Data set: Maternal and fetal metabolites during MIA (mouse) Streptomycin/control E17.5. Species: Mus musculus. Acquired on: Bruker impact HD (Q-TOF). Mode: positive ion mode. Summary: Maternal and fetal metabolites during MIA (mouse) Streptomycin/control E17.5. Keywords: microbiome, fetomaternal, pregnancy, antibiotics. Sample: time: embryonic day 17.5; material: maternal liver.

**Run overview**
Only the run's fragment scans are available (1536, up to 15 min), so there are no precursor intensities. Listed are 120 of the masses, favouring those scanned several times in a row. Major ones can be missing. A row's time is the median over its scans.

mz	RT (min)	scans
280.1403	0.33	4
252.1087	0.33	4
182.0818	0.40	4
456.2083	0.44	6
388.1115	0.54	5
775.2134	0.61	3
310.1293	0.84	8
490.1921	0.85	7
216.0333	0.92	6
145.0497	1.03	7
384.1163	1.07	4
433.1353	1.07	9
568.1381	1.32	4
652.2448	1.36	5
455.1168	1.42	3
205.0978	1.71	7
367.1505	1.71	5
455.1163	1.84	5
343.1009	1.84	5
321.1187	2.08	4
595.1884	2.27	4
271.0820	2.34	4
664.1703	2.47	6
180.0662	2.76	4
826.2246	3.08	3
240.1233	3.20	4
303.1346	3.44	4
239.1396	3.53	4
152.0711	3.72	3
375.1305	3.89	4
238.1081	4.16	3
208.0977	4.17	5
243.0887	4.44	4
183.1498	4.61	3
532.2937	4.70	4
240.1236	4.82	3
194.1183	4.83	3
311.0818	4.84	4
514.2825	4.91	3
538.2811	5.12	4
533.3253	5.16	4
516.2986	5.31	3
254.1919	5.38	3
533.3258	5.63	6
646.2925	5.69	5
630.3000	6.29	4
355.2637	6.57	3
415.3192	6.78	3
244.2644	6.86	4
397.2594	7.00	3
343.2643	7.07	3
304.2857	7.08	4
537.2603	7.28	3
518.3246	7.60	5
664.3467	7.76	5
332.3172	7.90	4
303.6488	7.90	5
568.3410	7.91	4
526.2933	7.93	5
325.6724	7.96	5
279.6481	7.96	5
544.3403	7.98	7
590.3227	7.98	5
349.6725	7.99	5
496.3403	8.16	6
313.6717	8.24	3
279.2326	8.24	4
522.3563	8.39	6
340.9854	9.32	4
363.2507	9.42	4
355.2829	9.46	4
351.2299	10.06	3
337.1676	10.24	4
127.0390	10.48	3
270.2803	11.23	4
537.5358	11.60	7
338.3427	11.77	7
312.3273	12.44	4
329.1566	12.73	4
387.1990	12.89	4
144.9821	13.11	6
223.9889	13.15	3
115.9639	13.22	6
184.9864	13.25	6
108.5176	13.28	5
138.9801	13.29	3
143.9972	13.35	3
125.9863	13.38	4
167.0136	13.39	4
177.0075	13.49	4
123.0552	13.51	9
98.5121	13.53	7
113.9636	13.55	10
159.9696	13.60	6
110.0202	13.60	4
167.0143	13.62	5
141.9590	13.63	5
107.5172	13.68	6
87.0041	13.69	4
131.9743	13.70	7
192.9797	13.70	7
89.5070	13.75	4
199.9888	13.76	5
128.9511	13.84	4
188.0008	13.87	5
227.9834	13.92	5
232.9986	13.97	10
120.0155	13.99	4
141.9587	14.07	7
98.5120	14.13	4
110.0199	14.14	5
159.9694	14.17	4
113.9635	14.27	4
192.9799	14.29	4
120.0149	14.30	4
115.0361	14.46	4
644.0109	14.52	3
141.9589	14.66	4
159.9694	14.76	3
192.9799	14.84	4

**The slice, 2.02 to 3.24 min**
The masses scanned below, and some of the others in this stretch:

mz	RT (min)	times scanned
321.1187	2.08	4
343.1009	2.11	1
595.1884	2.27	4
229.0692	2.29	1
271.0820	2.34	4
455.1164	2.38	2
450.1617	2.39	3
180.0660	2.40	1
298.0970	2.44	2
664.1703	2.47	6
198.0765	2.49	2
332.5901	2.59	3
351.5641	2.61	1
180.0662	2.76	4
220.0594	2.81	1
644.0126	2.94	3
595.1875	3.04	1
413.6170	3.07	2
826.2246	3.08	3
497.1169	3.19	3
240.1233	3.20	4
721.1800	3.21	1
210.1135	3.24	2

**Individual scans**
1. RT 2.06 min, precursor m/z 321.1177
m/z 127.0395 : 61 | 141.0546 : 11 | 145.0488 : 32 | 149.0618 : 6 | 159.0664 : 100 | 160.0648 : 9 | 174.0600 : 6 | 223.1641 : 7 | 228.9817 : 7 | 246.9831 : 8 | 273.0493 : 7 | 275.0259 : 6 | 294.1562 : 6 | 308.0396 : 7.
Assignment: Ion C13H21O9+, likely [M+H]+ of C13H20O9; structure open. Estimated probability 0.81.
Fragment ions: 159.0664: C7H11O4+ (loss of C6H10O5); 145.0488: C6H9O4+ (loss of C7H12O5); 141.0546: C7H9O3+ (loss of C6H12O6); 127.0395: C6H7O3+ (loss of C7H14O6)

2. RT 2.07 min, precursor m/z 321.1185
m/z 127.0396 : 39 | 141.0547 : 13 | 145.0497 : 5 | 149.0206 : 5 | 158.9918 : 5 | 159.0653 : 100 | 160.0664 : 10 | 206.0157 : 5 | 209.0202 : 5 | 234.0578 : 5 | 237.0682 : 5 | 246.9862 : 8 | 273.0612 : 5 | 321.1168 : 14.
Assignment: Ion C13H21O9+, likely [M+H]+ of C13H20O9; structure open. Estimated probability 0.89.
Fragment ions: 321.1168: C13H21O9+ precursor; 273.0612: C11H13O8+; 159.0653: C7H11O4+ (loss of C6H10O5); 158.9918: C5H3O6+ (loss of C8H18O3); 145.0497: C6H9O4+ (loss of C7H12O5); 141.0547: C7H9O3+ (loss of C6H12O6); 127.0396: C6H7O3+ (loss of C7H14O6)
Possible structures for C13H20O9 [M+H]+ (probability): COC1=CC(=O)OC(C)C1OC1OC(CO)C(O)C(O)C1O (in silico) (16%); none of these (84%)

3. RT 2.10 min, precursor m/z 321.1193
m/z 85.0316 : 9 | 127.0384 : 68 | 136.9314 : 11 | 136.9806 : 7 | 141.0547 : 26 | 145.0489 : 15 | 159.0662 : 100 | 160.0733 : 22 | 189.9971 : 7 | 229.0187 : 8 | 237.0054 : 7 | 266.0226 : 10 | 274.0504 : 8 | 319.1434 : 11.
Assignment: Ion formula probably C13H21O9+. Estimated probability 0.51.
Fragment ions: 159.0662: C7H11O4+ (loss of C6H10O5); 145.0489: C6H9O4+ (loss of C7H12O5); 141.0547: C7H9O3+ (loss of C6H12O6); 127.0384: C6H7O3+ (loss of C7H14O6)

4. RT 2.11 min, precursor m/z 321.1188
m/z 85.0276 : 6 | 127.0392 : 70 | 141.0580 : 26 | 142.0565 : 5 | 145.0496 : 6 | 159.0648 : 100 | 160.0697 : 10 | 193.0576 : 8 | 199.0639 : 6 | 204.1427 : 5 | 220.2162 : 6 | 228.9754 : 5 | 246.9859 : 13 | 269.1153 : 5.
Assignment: Ion C13H21O9+, likely [M+H]+ of C13H20O9; structure open. This scan alone may not settle the call. Estimated probability 0.75.
Fragment ions: 159.0648: C7H11O4+ (loss of C6H10O5); 145.0496: C6H9O4+ (loss of C7H12O5); 127.0392: C6H7O3+ (loss of C7H14O6); 85.0276: C4H5O2+

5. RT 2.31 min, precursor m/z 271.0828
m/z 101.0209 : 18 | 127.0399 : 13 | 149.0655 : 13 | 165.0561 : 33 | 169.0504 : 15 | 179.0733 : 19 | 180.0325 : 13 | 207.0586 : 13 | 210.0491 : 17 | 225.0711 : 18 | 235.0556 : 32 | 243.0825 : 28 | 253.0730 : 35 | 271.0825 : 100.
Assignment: Precursor loses H2O to 253.0730.

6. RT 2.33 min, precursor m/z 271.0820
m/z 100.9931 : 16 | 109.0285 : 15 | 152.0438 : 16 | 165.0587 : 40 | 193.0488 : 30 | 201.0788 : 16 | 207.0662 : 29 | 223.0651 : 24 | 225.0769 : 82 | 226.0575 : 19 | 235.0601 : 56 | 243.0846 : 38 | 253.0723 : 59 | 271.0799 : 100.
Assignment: The ion is C12H15O7+.

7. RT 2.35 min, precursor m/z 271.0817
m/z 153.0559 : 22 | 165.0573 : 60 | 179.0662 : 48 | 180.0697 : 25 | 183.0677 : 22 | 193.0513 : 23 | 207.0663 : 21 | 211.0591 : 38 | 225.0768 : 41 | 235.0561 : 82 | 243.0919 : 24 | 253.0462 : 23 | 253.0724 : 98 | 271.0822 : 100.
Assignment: The ion is C12H15O7+. Much of the strong signal is not assigned to this ion.

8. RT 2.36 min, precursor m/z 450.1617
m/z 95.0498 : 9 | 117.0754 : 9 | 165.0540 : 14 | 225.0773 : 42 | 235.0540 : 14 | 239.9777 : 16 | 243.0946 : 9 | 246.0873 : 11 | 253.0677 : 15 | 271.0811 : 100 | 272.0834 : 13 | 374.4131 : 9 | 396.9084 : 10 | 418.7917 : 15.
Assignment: Ion C18H28NO12+, likely [M+NH4]+ of C18H24O12; structure open. This ion alone may not settle the call. Estimated probability 0.73.
Fragment ions: 271.0811: C12H15O7+ (loss of C6H13NO5); 225.0773: C11H13O5+; 165.0540: C9H9O3+; 95.0498: C6H7O+

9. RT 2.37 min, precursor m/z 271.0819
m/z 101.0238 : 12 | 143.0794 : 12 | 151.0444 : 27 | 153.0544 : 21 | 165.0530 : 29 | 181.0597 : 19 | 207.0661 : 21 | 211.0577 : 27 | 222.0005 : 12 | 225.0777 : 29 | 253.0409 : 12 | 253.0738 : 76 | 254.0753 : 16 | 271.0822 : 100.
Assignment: Ion formula probably C12H15O7+.

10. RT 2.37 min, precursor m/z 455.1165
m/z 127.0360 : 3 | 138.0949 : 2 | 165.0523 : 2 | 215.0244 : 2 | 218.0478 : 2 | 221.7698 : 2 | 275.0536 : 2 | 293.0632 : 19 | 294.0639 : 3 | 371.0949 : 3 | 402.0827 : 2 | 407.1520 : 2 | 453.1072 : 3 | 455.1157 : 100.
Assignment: Elutes with scan 8, and the two masses fit one molecule, C18H24O12, as [M+NH4]+ there and [M+Na]+ here. So this ion is probably C18H24NaO12+.
Fragment ions: 455.1157: C18H24NaO12+ precursor; 371.0949: C14H20NaO10+ (loss of C4H4O2); 293.0632: C12H14NaO7+ (loss of C6H10O5); 275.0536: C12H12NaO6+ (loss of C6H12O6); 165.0523: C7H10NaO3+; 127.0360: C4H8NaO3+
Possible structures for C18H24O12 [M+Na]+ (probability): Asperulosidic acid, CC(=O)OCC1=CC(O)C2C(C(=O)O)=COC(OC3OC(CO)C(O)C(O)C3O)C12 (22%); Griselinoside, COC(=O)C1=COC(OC2OC(CO)C(O)C(O)C2O)C2C(C(=O)OC)CC(=O)C12 (20%); none of these (58%)

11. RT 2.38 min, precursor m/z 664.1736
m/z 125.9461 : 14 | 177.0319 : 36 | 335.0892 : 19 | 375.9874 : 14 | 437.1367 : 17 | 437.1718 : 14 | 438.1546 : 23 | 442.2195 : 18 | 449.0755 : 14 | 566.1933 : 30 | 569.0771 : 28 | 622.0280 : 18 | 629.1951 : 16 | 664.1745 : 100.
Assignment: Precursor loses H3PO4 to 566.1933.

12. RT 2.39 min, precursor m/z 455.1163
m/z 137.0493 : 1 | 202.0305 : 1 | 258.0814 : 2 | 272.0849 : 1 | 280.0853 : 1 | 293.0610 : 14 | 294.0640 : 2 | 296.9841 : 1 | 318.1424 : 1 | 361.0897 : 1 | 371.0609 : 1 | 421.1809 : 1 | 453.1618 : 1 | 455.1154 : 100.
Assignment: Comes out with scan 8, and together they fit one molecule, C18H24O12, as [M+NH4]+ there and [M+Na]+ here. The ion is then C18H24NaO12+.

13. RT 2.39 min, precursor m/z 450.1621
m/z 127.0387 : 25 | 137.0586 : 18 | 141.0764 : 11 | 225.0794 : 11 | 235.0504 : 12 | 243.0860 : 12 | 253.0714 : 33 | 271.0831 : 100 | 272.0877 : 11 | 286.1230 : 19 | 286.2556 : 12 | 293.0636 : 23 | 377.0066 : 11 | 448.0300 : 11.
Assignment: Ion C18H28NO12+, likely [M+NH4]+ of C18H24O12; structure open. This ion alone may not settle the call. Estimated probability 0.73.
Fragment ions: 271.0831: C12H15O7+ (loss of C6H13NO5); 253.0714: C12H13O6+ (loss of C6H15NO6); 243.0860: C11H15O6+; 127.0387: C6H7O3+

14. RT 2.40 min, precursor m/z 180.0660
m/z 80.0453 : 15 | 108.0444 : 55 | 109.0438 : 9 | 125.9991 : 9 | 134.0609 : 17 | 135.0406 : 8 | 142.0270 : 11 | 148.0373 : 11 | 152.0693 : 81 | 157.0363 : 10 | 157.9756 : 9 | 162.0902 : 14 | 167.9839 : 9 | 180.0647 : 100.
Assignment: Ion C9H10NO3+, likely [M+H]+ of C9H9NO3; structure open.

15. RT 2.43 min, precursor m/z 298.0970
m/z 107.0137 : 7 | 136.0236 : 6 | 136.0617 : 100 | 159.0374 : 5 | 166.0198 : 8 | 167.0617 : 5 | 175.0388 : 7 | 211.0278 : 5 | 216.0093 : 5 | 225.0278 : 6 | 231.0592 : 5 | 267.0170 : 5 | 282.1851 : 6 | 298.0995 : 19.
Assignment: [M+H]+ of C11H15N5O3S; a weak lead is 5'-methylthioadenosine, CSCC1OC(n2cnc3c(N)ncnc32)C(O)C1O or something close to it. This scan alone may not settle the call. Estimated probability 0.55.
Fragment ions: 298.0995: C11H16N5O3S+ precursor; 211.0278: C7H7N4O2S+ (loss of C4H9NO); 136.0617: C5H6N5+ (loss of C6H10O3S)
Possible structures for C11H15N5O3S [M+H]+ (probability): 5'-methylthioadenosine, CSCC1OC(n2cnc3c(N)ncnc32)C(O)C1O (31%); CSC1C(O)C(CO)OC1n1cnc2c(N)ncnc21 (8%); CC1(n2cnc3c(N)ncnc32)OC(CO)C(O)C1S (3%); none of these (58%)

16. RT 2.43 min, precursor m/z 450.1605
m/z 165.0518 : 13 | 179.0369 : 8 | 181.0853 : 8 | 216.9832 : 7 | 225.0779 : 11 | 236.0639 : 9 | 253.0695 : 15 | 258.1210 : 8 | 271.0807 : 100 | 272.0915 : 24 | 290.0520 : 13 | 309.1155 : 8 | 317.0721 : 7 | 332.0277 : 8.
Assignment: Ion formula probably C18H28NO12+. This ion alone may not settle the call. Estimated probability 0.78.
Fragment ions: 317.0721: C9H17O12+ (loss of C9H11N); 290.0520: C10H12NO9+ (loss of C8H16O3); 272.0915: C15H14NO4+; 271.0807: C12H15O7+ (loss of C6H13NO5); 258.1210: C8H20NO8+ (loss of C10H8O4); 253.0695: C12H13O6+ (loss of C6H15NO6); 225.0779: C11H13O5+; 181.0853: C10H13O3+

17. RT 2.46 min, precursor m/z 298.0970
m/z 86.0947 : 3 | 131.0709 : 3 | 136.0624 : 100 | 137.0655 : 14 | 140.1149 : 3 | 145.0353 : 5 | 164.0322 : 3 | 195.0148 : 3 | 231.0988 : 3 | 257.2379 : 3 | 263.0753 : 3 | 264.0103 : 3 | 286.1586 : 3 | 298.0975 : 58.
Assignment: [M+H]+ of C11H15N5O3S; a weak lead is 5'-methylthioadenosine, CSCC1OC(n2cnc3c(N)ncnc32)C(O)C1O or something close to it. This scan alone may not settle the call. Estimated probability 0.55.
Fragment ions: 136.0624: C5H6N5+ (loss of C6H10O3S)
Possible structures for C11H15N5O3S [M+H]+ (probability): 5'-methylthioadenosine, CSCC1OC(n2cnc3c(N)ncnc32)C(O)C1O (31%); CSC1C(O)C(CO)OC1n1cnc2c(N)ncnc21 (8%); CC1(n2cnc3c(N)ncnc32)OC(CO)C(O)C1S (3%); none of these (58%)

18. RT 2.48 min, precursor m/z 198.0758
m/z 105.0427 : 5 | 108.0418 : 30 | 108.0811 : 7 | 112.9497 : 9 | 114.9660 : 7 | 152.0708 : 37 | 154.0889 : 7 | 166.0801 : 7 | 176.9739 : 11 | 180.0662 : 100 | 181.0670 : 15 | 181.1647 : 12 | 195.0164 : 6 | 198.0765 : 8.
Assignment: Ion formula probably C9H12NO4+. This ion alone may not settle the call. Estimated probability 0.84.
Fragment ions: 198.0765: C9H12NO4+ precursor; 180.0662: C9H10NO3+ (loss of H2O); 152.0708: C8H10NO2+ (loss of CH2O2); 108.0811: C7H10N+ (loss of C2H2O4)

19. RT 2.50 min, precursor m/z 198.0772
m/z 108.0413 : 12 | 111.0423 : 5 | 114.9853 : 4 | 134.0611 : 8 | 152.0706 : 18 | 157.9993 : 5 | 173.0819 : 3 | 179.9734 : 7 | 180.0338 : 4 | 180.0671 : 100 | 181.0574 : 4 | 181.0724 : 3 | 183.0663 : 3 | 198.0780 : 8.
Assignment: Ion C9H12NO4+, likely [M+H]+ of C9H11NO4; structure open. Estimated probability 0.94.
Fragment ions: 198.0780: C9H12NO4+ precursor; 180.0671: C9H10NO3+ (loss of H2O); 152.0706: C8H10NO2+ (loss of CH2O2); 134.0611: C8H8NO+ (loss of CH2O2 + H2O)
Possible structures for C9H11NO4 [M+H]+ (probability): 2-[2-formyl-5-(hydroxymethyl)pyrrol-1-yl]propanoic acid, CC(C(=O)O)n1c(C=O)ccc1CO (in silico) (7%); alapyridaine, CC(C(=O)[O-])[n+]1cc(O)ccc1CO (4%); none of these (89%)

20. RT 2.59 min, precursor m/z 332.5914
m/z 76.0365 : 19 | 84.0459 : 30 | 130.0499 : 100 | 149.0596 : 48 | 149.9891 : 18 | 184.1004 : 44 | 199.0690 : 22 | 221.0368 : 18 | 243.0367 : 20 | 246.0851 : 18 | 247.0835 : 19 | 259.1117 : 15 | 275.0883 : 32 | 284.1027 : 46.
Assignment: Fragments with one fitting formula: 130.0499 C5H8NO3+, 84.0459 C4H6NO+. Possible markers: 84.0459 (glutamate or glutamine fragment).

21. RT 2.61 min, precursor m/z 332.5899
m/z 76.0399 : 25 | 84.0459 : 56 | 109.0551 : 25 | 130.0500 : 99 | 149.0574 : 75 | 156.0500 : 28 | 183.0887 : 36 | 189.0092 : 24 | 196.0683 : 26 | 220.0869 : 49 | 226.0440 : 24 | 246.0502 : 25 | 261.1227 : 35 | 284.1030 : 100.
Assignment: Fragments with one fitting formula: 130.0500 C5H8NO3+, 76.0399 C2H6NO2+.

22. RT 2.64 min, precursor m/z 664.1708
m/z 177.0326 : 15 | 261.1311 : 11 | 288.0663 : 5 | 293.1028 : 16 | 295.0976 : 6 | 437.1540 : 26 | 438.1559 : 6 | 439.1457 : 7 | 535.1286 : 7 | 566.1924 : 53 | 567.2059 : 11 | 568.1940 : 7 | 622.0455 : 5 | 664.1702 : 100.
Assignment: Precursor loses H3PO4 to 566.1924, C5H7NO3 to 535.1286.

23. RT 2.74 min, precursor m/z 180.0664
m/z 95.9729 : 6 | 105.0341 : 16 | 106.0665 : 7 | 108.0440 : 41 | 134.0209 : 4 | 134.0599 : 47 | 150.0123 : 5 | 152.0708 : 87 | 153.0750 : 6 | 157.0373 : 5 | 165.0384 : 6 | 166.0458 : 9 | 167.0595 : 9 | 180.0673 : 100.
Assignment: Ion C9H10NO3+, likely [M+H]+ of C9H9NO3; structure open. Estimated probability 0.86.
Fragment ions: 180.0673: C9H10NO3+ precursor; 152.0708: C8H10NO2+ (loss of CO); 134.0599: C8H8NO+ (loss of CH2O2); 108.0440: C6H6NO+ (loss of C3H4O2); 106.0665: C7H8N+ (loss of C2H2O3); 105.0341: C7H5O+ (loss of C2H5NO2)

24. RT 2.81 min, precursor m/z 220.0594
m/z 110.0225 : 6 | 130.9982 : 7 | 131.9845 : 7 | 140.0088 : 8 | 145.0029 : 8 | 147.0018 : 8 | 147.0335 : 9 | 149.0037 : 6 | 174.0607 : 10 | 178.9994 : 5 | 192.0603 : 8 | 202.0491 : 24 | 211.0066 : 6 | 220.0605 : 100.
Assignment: Ion formula probably C9H11NNaO4+. This ion alone may not settle the call.

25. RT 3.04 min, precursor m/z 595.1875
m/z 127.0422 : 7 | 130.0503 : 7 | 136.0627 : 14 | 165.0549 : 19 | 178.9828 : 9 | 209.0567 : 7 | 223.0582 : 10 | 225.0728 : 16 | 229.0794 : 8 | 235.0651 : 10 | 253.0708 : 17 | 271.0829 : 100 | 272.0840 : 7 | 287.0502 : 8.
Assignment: Ion formula probably C24H35O17+. This scan alone may not settle the call. Estimated probability 0.81.
Fragment ions: 271.0829: C12H15O7+; 253.0708: C12H13O6+; 178.9828: C4H3O8+; 165.0549: C9H9O3+

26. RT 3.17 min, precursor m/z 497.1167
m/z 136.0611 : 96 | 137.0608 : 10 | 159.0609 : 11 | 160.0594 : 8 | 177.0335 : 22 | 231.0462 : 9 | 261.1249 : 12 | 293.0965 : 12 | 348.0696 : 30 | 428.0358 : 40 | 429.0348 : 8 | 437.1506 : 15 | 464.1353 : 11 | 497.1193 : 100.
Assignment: Ion formula probably C18H22N6O9P+. Estimated probability 0.58.
Fragment ions: 497.1193: C18H22N6O9P+ precursor; 137.0608: C8H9O2+
Possible structures for C18H21N6O9P [M+H]+ (probability): 2-Amino-3-hydroxy-4-methylbenzoyl-AMP, Cc1ccc(C(=O)OP(=O)(O)OCC2OC(n3cnc4c(N)ncnc43)C(O)C2O)c(N)c1O (31%); none of these (69%)

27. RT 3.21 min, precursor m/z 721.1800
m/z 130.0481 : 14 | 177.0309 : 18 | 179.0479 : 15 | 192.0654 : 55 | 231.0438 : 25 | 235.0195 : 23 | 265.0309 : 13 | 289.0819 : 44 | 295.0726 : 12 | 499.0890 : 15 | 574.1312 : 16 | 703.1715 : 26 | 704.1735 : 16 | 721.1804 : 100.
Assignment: Precursor loses H2O to 703.1715.

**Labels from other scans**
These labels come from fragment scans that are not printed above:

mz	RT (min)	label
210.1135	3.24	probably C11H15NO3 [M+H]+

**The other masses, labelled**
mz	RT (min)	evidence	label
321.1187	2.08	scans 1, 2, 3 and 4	probably C13H20O9 [M+H]+
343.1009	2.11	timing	probably [M+Na]+ of the molecule that gives 321.1187 (C13H20O9)
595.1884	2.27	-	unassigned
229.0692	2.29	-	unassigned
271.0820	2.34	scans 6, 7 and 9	probably C12H15O7+
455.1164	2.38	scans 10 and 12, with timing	probably [M+Na]+ of the molecule that gives 450.1617 (C18H24O12)
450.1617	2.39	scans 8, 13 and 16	probably C18H24O12 [M+NH4]+
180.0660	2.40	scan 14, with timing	probably [M+H-H2O]+ of the molecule that gives 198.0765 (C9H11NO4)
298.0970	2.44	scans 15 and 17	tentatively 5'-methylthioadenosine or an isomer, C11H15N5O3S [M+H]+
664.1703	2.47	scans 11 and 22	unassigned
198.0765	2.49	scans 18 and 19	probably C9H11NO4 [M+H]+
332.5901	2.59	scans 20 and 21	unassigned
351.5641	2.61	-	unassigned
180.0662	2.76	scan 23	probably C9H9NO3 [M+H]+
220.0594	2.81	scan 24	tentatively C9H11NNaO4+
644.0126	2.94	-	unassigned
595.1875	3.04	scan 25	tentatively C24H35O17+
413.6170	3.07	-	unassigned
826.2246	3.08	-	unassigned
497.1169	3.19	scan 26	tentatively C18H22N6O9P+
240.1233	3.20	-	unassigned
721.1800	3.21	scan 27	unassigned

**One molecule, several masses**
- At 2.08 min, 2 masses probably come from one molecule, C13H20O9: 321.1187 [M+H]+ and 343.1009 [M+Na]+.
- At 2.39 min, 2 masses probably come from one molecule, C18H24O12: 450.1617 [M+NH4]+ and 455.1164 [M+Na]+.
- At 2.49 min, 2 masses probably come from one molecule, C9H11NO4: 198.0765 [M+H]+ and 180.0660 [M+H-H2O]+.